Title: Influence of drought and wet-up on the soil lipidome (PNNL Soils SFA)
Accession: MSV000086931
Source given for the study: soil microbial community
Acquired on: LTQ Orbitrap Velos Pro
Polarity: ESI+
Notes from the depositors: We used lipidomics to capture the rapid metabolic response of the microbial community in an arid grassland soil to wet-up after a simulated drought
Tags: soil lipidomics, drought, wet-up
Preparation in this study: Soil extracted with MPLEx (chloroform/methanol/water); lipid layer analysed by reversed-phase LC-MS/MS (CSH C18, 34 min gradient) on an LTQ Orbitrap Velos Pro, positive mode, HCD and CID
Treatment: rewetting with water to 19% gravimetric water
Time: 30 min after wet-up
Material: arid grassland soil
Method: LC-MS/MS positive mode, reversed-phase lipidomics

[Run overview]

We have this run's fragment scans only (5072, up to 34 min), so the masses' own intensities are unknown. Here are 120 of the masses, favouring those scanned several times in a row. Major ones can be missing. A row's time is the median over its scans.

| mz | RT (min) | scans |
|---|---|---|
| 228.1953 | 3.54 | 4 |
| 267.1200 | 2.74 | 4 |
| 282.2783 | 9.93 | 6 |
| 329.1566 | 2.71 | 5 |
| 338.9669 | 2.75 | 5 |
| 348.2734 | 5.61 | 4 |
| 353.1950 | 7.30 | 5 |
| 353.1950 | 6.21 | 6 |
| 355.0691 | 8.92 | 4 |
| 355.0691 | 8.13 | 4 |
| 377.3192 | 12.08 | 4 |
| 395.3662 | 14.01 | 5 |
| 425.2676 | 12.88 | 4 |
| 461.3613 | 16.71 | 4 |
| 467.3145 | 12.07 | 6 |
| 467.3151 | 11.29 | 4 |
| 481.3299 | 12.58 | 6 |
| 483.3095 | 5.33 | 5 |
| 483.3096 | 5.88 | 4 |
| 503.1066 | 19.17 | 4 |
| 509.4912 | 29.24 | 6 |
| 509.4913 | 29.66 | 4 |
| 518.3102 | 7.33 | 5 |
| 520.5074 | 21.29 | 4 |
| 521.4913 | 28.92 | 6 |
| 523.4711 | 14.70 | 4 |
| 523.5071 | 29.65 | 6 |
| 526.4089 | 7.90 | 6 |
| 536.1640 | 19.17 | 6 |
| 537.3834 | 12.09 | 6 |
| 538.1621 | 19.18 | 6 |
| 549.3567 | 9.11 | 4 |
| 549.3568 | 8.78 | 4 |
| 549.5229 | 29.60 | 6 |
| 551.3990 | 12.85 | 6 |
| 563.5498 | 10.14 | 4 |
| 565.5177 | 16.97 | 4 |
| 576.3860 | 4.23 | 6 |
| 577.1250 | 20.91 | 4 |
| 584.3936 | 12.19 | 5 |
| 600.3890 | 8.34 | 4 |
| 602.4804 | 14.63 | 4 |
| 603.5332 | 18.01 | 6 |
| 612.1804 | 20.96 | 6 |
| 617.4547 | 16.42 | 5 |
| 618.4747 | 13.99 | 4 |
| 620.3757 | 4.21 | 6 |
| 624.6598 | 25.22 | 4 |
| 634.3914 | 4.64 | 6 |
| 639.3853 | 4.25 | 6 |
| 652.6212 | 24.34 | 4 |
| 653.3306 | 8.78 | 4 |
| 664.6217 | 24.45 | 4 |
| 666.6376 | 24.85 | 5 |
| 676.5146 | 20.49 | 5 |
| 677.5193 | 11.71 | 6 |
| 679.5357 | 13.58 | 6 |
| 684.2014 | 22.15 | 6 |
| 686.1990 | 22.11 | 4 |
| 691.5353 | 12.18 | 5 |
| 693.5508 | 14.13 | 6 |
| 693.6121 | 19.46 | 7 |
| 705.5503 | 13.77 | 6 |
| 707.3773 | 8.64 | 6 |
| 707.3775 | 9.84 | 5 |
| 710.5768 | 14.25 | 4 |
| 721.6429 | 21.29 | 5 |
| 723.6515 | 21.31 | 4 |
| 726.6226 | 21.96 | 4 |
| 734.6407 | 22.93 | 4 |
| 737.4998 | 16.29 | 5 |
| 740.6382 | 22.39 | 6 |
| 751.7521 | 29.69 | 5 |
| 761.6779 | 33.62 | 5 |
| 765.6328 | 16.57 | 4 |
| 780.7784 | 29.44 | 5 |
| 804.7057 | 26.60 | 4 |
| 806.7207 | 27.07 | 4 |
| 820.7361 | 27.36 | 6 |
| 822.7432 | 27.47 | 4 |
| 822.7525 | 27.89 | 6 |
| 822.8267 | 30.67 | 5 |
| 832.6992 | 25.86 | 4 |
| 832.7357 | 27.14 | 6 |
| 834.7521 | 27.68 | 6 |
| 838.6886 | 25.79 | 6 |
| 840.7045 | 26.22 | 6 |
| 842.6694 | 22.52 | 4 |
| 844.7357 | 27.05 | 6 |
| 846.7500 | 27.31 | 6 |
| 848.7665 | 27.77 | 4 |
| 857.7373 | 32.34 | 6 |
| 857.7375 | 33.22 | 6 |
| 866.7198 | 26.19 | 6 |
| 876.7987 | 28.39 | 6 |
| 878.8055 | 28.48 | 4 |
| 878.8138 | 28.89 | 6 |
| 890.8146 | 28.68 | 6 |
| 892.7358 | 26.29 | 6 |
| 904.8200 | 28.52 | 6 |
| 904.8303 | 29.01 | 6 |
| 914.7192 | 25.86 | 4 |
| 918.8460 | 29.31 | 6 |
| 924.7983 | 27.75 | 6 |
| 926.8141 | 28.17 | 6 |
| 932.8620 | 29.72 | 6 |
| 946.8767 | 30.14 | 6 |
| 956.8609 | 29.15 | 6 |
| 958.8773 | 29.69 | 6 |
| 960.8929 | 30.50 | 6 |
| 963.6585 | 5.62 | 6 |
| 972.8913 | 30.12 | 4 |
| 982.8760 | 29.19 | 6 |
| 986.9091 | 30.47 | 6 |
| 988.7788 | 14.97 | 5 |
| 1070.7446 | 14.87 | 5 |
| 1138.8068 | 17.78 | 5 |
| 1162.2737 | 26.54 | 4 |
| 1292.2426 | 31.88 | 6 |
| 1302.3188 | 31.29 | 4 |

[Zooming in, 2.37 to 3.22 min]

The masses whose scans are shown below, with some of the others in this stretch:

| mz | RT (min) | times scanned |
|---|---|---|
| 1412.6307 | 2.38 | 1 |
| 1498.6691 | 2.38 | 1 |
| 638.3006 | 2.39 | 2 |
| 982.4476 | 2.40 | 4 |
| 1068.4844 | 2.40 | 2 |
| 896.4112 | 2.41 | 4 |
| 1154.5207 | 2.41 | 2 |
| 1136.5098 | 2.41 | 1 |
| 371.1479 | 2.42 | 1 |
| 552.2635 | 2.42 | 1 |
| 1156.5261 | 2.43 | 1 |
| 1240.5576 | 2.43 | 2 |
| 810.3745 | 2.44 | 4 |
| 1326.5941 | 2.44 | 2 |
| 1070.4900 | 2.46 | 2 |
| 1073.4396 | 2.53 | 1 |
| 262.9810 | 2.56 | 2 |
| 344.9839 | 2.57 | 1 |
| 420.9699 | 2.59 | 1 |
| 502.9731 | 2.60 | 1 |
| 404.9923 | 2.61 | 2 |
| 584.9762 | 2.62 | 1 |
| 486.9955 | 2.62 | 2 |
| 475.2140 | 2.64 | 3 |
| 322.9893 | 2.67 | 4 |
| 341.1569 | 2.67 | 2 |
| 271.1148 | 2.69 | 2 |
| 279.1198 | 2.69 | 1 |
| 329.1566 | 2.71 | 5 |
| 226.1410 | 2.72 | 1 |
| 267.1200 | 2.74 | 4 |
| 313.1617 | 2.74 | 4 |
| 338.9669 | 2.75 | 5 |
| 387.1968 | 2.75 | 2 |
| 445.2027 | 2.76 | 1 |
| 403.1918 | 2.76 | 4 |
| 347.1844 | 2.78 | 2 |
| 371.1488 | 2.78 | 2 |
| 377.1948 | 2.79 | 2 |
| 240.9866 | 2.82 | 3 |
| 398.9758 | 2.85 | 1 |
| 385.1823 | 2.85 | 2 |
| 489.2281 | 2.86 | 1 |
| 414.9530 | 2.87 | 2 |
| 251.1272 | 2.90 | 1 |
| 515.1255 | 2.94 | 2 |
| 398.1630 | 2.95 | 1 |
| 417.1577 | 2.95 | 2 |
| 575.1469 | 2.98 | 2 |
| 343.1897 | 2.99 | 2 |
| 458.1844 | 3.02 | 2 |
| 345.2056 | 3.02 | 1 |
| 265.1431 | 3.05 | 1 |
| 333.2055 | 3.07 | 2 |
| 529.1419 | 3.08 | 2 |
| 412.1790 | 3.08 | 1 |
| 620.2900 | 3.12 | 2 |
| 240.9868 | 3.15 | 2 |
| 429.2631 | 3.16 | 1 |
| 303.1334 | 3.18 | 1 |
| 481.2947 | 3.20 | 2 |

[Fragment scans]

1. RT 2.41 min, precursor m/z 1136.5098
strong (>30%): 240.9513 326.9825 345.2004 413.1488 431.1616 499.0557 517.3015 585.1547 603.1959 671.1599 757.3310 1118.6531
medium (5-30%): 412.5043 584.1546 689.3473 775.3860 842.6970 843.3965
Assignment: Ion formula probably C52H82NO26+. This ion alone may not settle the call. Confidence 0.53.
Assigned peaks: 326.9825 C8H7O14+; 431.1616 C30H23O3+; 499.0557 C16H19O18+; 757.3310 C29H57O22+; 775.3860 C41H59O14+; 843.3965 C41H63O18+

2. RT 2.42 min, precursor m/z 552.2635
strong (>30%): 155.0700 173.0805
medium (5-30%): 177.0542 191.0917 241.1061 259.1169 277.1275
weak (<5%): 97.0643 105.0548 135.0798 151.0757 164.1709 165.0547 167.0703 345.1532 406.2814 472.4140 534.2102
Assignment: Likely CC(O)CC(=O)OC(C)CC(=O)OC(C)CC(=O)OC(C)CC(=O)OC(C)CC(=O)OC(C)CC(=O)O (C24H38O13, [M+NH4]+). Confidence 0.73.
Ranked candidates for C24H38O13 [M+NH4]+: CC(O)CC(=O)OC(C)CC(=O)OC(C)CC(=O)OC(C)CC(=O)OC(C)CC(=O)OC(C)CC(=O)O 0.73; something else 0.27
Assigned peaks: 155.0700 C8H11O3+; 167.0703 C9H11O3+; 173.0805 C8H13O4+; 177.0542 C10H9O3+; 191.0917 C8H15O5+; 241.1061 C12H17O5+; 259.1169 C12H19O6+; 277.1275 C12H21O7+; 345.1532 C16H25O8+

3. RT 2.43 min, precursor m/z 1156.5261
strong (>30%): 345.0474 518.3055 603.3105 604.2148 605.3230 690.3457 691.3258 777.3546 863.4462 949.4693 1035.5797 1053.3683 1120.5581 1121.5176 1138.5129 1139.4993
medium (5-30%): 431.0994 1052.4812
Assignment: Ion formula probably C52H84NO27+. The selected precursor is its M+2 isotope peak. Confidence 0.67.

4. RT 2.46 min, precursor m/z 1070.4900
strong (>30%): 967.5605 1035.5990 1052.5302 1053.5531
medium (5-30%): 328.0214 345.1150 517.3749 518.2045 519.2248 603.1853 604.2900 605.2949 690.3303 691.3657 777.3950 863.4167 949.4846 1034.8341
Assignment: Ion formula probably C48H78NO25+. The selected precursor is its M+2 isotope peak.

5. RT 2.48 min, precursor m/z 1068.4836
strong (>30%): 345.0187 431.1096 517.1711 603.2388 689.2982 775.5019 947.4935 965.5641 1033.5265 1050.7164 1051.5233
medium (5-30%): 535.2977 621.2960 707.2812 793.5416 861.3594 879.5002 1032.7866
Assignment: Ion formula probably C48H78NO25+. A better scan would help confirm this.

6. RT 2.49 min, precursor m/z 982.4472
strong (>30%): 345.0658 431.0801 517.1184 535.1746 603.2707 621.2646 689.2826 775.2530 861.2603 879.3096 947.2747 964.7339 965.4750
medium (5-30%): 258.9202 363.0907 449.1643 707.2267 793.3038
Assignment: Ion formula probably C44H72NO23+. A better scan would help confirm this.

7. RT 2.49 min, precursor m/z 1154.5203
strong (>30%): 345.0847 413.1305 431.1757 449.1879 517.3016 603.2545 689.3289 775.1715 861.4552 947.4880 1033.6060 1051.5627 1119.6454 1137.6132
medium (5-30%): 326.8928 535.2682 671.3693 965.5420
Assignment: Ion formula probably C52H84NO27+. A better scan would help confirm this.

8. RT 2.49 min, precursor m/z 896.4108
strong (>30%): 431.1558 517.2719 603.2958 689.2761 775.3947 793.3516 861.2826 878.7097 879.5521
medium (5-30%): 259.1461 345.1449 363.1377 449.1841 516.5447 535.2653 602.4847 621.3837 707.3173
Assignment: Ion formula probably C40H66NO21+. A better scan would help confirm this.

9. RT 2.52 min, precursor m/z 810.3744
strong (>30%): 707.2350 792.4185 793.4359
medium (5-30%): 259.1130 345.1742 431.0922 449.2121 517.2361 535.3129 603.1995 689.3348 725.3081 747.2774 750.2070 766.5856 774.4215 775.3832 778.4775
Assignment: Ion formula probably C36H60NO19+. A better scan would help confirm this. Much of the strong signal is not assigned to this ion.

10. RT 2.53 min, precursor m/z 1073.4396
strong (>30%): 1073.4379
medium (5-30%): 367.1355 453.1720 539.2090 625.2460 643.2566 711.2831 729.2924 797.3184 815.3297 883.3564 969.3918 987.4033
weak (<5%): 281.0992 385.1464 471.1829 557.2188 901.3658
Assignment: C48H74NaO25+; most likely C48H74O25 as [M+Na]+. No structure assigned. Confidence 0.86.
Ranked candidates for C48H74O25 [M+Na]+: CC(O)CC(=O)OC(C)CC(=O)OC(C)CC(=O)OC(C)CC(=O)OC(C)CC(=O)OC(C)CC(=O)OC(C)CC(=O)OC(C)CC(=O)OC(C)CC(=O)OC(C)CC(=O)OC(C)CC(=O)OC(C)CC(=O)O (in silico) 0.15; something else 0.85
Assigned peaks: 281.0992 C12H18NaO6+; 367.1355 C16H24NaO8+; 385.1464 C16H26NaO9+; 453.1720 C20H30NaO10+; 1073.4379 precursor

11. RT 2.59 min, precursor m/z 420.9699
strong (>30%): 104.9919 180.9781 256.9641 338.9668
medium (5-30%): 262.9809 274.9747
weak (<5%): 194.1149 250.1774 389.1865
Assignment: Reads as inorganic or metal-containing ion. Confidence 0.80.

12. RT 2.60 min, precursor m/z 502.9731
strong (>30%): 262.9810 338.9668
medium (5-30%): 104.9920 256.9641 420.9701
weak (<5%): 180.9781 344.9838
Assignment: Reads as inorganic or metal-containing ion. Confidence 0.80.

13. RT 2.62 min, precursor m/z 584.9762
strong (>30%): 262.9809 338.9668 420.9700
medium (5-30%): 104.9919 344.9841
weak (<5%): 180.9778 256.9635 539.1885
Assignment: Reads as inorganic or metal-containing ion. Confidence 0.80.

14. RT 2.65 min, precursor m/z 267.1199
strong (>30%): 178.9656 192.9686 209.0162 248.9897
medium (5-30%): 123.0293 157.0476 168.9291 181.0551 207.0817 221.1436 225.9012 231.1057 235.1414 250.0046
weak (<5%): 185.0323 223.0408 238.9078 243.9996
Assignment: Ion formula probably C12H20NaO5+. A better scan would help confirm this. Much of the strong signal is not assigned to this ion.

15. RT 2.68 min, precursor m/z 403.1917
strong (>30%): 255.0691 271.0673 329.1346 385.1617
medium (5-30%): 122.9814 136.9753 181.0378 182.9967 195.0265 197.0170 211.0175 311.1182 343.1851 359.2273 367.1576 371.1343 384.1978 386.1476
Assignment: Ion formula probably C17H32NaO9+. A better scan would help confirm this. Much of the strong signal is not assigned to this ion.

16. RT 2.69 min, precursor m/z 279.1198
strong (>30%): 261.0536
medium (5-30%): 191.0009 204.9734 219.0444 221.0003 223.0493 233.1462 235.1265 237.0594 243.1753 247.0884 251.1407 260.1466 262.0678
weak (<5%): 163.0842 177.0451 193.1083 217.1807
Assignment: Ion formula probably C13H20NaO5+. A better scan would help confirm this. Much of the strong signal is not assigned to this ion.

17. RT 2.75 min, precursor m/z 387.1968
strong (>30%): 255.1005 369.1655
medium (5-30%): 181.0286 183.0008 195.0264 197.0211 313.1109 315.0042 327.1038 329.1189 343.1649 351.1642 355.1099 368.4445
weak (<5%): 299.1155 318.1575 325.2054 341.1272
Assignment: Ion formula probably C17H32NaO8+. A better scan would help confirm this. Much of the strong signal is not assigned to this ion.

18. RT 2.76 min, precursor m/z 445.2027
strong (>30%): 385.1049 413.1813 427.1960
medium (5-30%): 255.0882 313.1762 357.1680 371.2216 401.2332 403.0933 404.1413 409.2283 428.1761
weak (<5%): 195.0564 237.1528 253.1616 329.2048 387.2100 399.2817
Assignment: The ion is C19H34NaO10+. A better scan would help confirm this.

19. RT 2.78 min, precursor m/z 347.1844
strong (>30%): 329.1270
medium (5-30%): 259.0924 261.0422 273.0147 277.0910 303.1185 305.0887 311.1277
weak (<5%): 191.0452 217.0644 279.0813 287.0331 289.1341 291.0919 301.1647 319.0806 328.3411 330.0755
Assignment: The ion is C20H27O5+. A better scan would help confirm this. Much of the strong signal is not assigned to this ion.

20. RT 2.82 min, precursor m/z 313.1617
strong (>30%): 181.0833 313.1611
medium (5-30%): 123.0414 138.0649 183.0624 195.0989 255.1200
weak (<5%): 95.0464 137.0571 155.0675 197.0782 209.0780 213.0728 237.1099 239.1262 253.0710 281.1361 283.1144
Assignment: C14H26NaO6+; most likely C14H26O6 as [M+Na]+. No structure assigned. Confidence 0.88.
Assigned peaks: 123.0414 C5H8NaO2+; 137.0571 C6H10NaO2+; 181.0833 C8H14NaO3+; 183.0624 C7H12NaO4+; 195.0989 C9H16NaO3+; 255.1200 C11H20NaO5+ loss of C3H6O; 313.1611 precursor

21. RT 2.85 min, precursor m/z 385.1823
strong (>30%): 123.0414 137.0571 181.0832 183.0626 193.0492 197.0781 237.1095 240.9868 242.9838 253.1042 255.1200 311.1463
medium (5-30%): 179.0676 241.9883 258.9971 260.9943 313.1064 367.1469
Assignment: C17H30NaO8+; most likely C17H30O8 as [M+Na]+. No structure assigned. Confidence 0.78.
Assigned peaks: 123.0414 C5H8NaO2+; 137.0571 C6H10NaO2+; 179.0676 C8H12NaO3+; 181.0832 C8H14NaO3+; 183.0626 C7H12NaO4+; 193.0492 C10H9O4+; 197.0781 C8H14NaO4+; 237.1095 C11H18NaO4+; 253.1042 C11H18NaO5+; 255.1200 C11H20NaO5+; 311.1463 C14H24NaO6+ loss of C3H6O2

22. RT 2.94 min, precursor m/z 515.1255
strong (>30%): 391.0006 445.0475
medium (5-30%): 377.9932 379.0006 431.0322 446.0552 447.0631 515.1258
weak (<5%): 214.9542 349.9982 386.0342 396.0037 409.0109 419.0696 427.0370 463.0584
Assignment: Neutral losses: C5H8 to 447.0631. Candidate ion formulas, none certain: C22H24N2NaO11+, score 0.14; C28H23N2O6S+, score 0.08.

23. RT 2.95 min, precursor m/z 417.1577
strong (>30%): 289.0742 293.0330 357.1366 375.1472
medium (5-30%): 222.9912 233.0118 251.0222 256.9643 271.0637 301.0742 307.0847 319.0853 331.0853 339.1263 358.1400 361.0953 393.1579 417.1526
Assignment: Neutral losses: C2H2O to 375.1472, C4H8 to 361.0953, C2H4O2 to 357.1366. Candidate ion formulas, none certain: C20H25N4O4S+, score 0.56. If right, neutral C20H24N4O4S, [M+H]+. If C20H25N4O4S+: assigned product ions: 375.1472 C18H23N4O3S+, 361.0953 C16H17N4O4S+, 357.1366 C18H21N4O2S+, 339.1263 C18H19N4OS+, 331.0853 C15H15N4O3S+, 319.0853 C14H15N4O3S+, 307.0847 C13H15N4O3S+, 301.0742 C14H13N4O2S+, 293.0330 C11H9N4O4S+, 289.0742 C13H13N4O2S+, 271.0637 C13H11N4OS+, 251.0222 C9H7N4O3S+, 233.0118 C9H5N4O2S+.

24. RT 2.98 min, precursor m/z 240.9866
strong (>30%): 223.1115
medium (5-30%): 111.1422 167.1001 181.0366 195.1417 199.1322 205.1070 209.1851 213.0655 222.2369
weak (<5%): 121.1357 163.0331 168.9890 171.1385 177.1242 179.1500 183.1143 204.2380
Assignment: Reads as inorganic or metal-containing ion. A better scan would help confirm this. Confidence 0.78.

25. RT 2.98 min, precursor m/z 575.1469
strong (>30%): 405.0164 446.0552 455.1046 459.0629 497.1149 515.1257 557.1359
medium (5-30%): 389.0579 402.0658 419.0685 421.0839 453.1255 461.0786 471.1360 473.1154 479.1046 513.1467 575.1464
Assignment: Neutral losses: H2O to 557.1359, C2H4O2 to 515.1257. Candidate ion formulas, none certain: C38H23O6+, score 0.85; C30H27N2O8S+, score 0.09. If C38H23O6+: fragment formulas: 557.1359 C38H21O5+, 515.1257 C36H19O4+, 513.1467 C37H21O3+, 471.1360 C35H19O2+.

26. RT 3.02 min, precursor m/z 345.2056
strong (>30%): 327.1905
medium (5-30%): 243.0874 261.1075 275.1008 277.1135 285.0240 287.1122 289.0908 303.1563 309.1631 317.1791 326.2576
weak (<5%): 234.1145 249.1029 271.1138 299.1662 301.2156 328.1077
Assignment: Ion formula probably C21H29O4+.

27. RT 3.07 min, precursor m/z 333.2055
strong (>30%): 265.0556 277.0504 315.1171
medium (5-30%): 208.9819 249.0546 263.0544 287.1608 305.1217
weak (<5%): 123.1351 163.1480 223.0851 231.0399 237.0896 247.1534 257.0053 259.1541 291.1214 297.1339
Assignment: The ion is C20H29O4+. A better scan would help confirm this. Much of the strong signal is not assigned to this ion.

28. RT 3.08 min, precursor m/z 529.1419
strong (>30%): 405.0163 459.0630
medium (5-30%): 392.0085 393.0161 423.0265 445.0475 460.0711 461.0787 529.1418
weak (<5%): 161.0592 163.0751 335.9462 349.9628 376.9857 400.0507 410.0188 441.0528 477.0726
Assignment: Neutral losses: C5H8 to 461.0787. Candidate ion formulas, none certain: C23H26N2NaO11+, score 0.11.

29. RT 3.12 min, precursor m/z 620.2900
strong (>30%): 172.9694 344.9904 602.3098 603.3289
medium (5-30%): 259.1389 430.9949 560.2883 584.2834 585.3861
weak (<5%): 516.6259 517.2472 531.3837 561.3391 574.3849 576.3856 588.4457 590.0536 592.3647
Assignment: Ion formula probably C28H46NO14+. A better scan would help confirm this. Much of the strong signal is not assigned to this ion.

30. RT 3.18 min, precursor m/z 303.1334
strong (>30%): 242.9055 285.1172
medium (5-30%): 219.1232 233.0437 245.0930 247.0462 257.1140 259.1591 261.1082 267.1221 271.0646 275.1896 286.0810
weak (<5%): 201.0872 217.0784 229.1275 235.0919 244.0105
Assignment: Ion formula probably C16H19N2O4+. A better scan would help confirm this. Much of the strong signal is not assigned to this ion.

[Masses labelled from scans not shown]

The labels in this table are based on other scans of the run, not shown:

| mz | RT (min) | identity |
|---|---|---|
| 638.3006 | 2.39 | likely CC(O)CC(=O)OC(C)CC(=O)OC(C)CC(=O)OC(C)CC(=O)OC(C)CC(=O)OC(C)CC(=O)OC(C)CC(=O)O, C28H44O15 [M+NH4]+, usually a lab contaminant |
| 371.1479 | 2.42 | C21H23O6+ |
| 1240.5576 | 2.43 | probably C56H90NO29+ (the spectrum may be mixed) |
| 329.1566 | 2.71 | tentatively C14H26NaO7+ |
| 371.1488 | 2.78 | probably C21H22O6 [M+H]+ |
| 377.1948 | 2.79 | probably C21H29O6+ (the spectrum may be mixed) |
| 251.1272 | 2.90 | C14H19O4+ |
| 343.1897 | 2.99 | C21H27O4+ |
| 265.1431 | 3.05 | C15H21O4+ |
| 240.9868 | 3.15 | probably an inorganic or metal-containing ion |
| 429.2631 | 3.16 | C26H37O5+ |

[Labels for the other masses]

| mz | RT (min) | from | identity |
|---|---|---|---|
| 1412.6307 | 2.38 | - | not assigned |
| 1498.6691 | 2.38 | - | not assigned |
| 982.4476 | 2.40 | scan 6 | tentatively C44H72NO23+ |
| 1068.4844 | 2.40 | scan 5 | tentatively C48H78NO25+ |
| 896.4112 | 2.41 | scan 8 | tentatively C40H66NO21+ |
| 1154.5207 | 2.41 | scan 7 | tentatively C52H84NO27+ |
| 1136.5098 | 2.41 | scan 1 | tentatively C52H82NO26+ |
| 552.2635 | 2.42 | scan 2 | likely CC(O)CC(=O)OC(C)CC(=O)OC(C)CC(=O)OC(C)CC(=O)OC(C)CC(=O)OC(C)CC(=O)O, C24H38O13 [M+NH4]+, usually a lab contaminant |
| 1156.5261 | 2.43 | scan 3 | perhaps an isotope peak of C52H84NO27+ |
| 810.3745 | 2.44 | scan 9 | tentatively C36H60NO19+ (the spectrum may be mixed) |
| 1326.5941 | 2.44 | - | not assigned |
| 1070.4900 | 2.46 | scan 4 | perhaps an isotope peak of C48H78NO25+ |
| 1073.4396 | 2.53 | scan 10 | probably C48H74O25 [M+Na]+ |
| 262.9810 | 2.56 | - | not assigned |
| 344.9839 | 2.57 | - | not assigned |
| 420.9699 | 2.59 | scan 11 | probably an inorganic or metal-containing ion |
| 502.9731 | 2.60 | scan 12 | probably an inorganic or metal-containing ion |
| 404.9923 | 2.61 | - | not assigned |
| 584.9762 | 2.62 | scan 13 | probably an inorganic or metal-containing ion |
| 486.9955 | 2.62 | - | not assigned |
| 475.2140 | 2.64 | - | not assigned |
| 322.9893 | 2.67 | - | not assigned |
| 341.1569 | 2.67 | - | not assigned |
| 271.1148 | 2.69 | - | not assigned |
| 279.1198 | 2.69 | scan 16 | tentatively C13H20NaO5+ (the spectrum may be mixed) |
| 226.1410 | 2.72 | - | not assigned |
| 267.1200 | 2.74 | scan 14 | tentatively C12H20NaO5+ (the spectrum may be mixed) |
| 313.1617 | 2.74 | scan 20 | probably C14H26O6 [M+Na]+ |
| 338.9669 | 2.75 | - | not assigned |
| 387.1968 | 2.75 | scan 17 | tentatively C17H32NaO8+ (the spectrum may be mixed) |
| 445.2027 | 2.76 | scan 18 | probably C19H34NaO10+ |
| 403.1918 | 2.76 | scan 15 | tentatively C17H32NaO9+ (the spectrum may be mixed) |
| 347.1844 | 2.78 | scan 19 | probably C20H27O5+ (the spectrum may be mixed) |
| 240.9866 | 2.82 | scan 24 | probably an inorganic or metal-containing ion |
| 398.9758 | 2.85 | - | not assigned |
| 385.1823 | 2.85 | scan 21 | probably C17H30O8 [M+Na]+ |
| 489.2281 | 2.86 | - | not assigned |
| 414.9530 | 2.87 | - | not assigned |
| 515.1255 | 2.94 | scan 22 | not assigned |
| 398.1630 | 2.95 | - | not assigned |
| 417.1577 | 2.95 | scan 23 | not assigned |
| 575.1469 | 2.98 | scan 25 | not assigned |
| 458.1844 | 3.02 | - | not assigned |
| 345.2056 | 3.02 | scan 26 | tentatively C21H29O4+ |
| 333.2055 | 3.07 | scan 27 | probably C20H29O4+ (the spectrum may be mixed) |
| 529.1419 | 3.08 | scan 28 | not assigned |
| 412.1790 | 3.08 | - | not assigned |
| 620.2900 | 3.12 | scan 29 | tentatively C28H46NO14+ (the spectrum may be mixed) |
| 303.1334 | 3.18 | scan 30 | tentatively C16H19N2O4+ (the spectrum may be mixed) |
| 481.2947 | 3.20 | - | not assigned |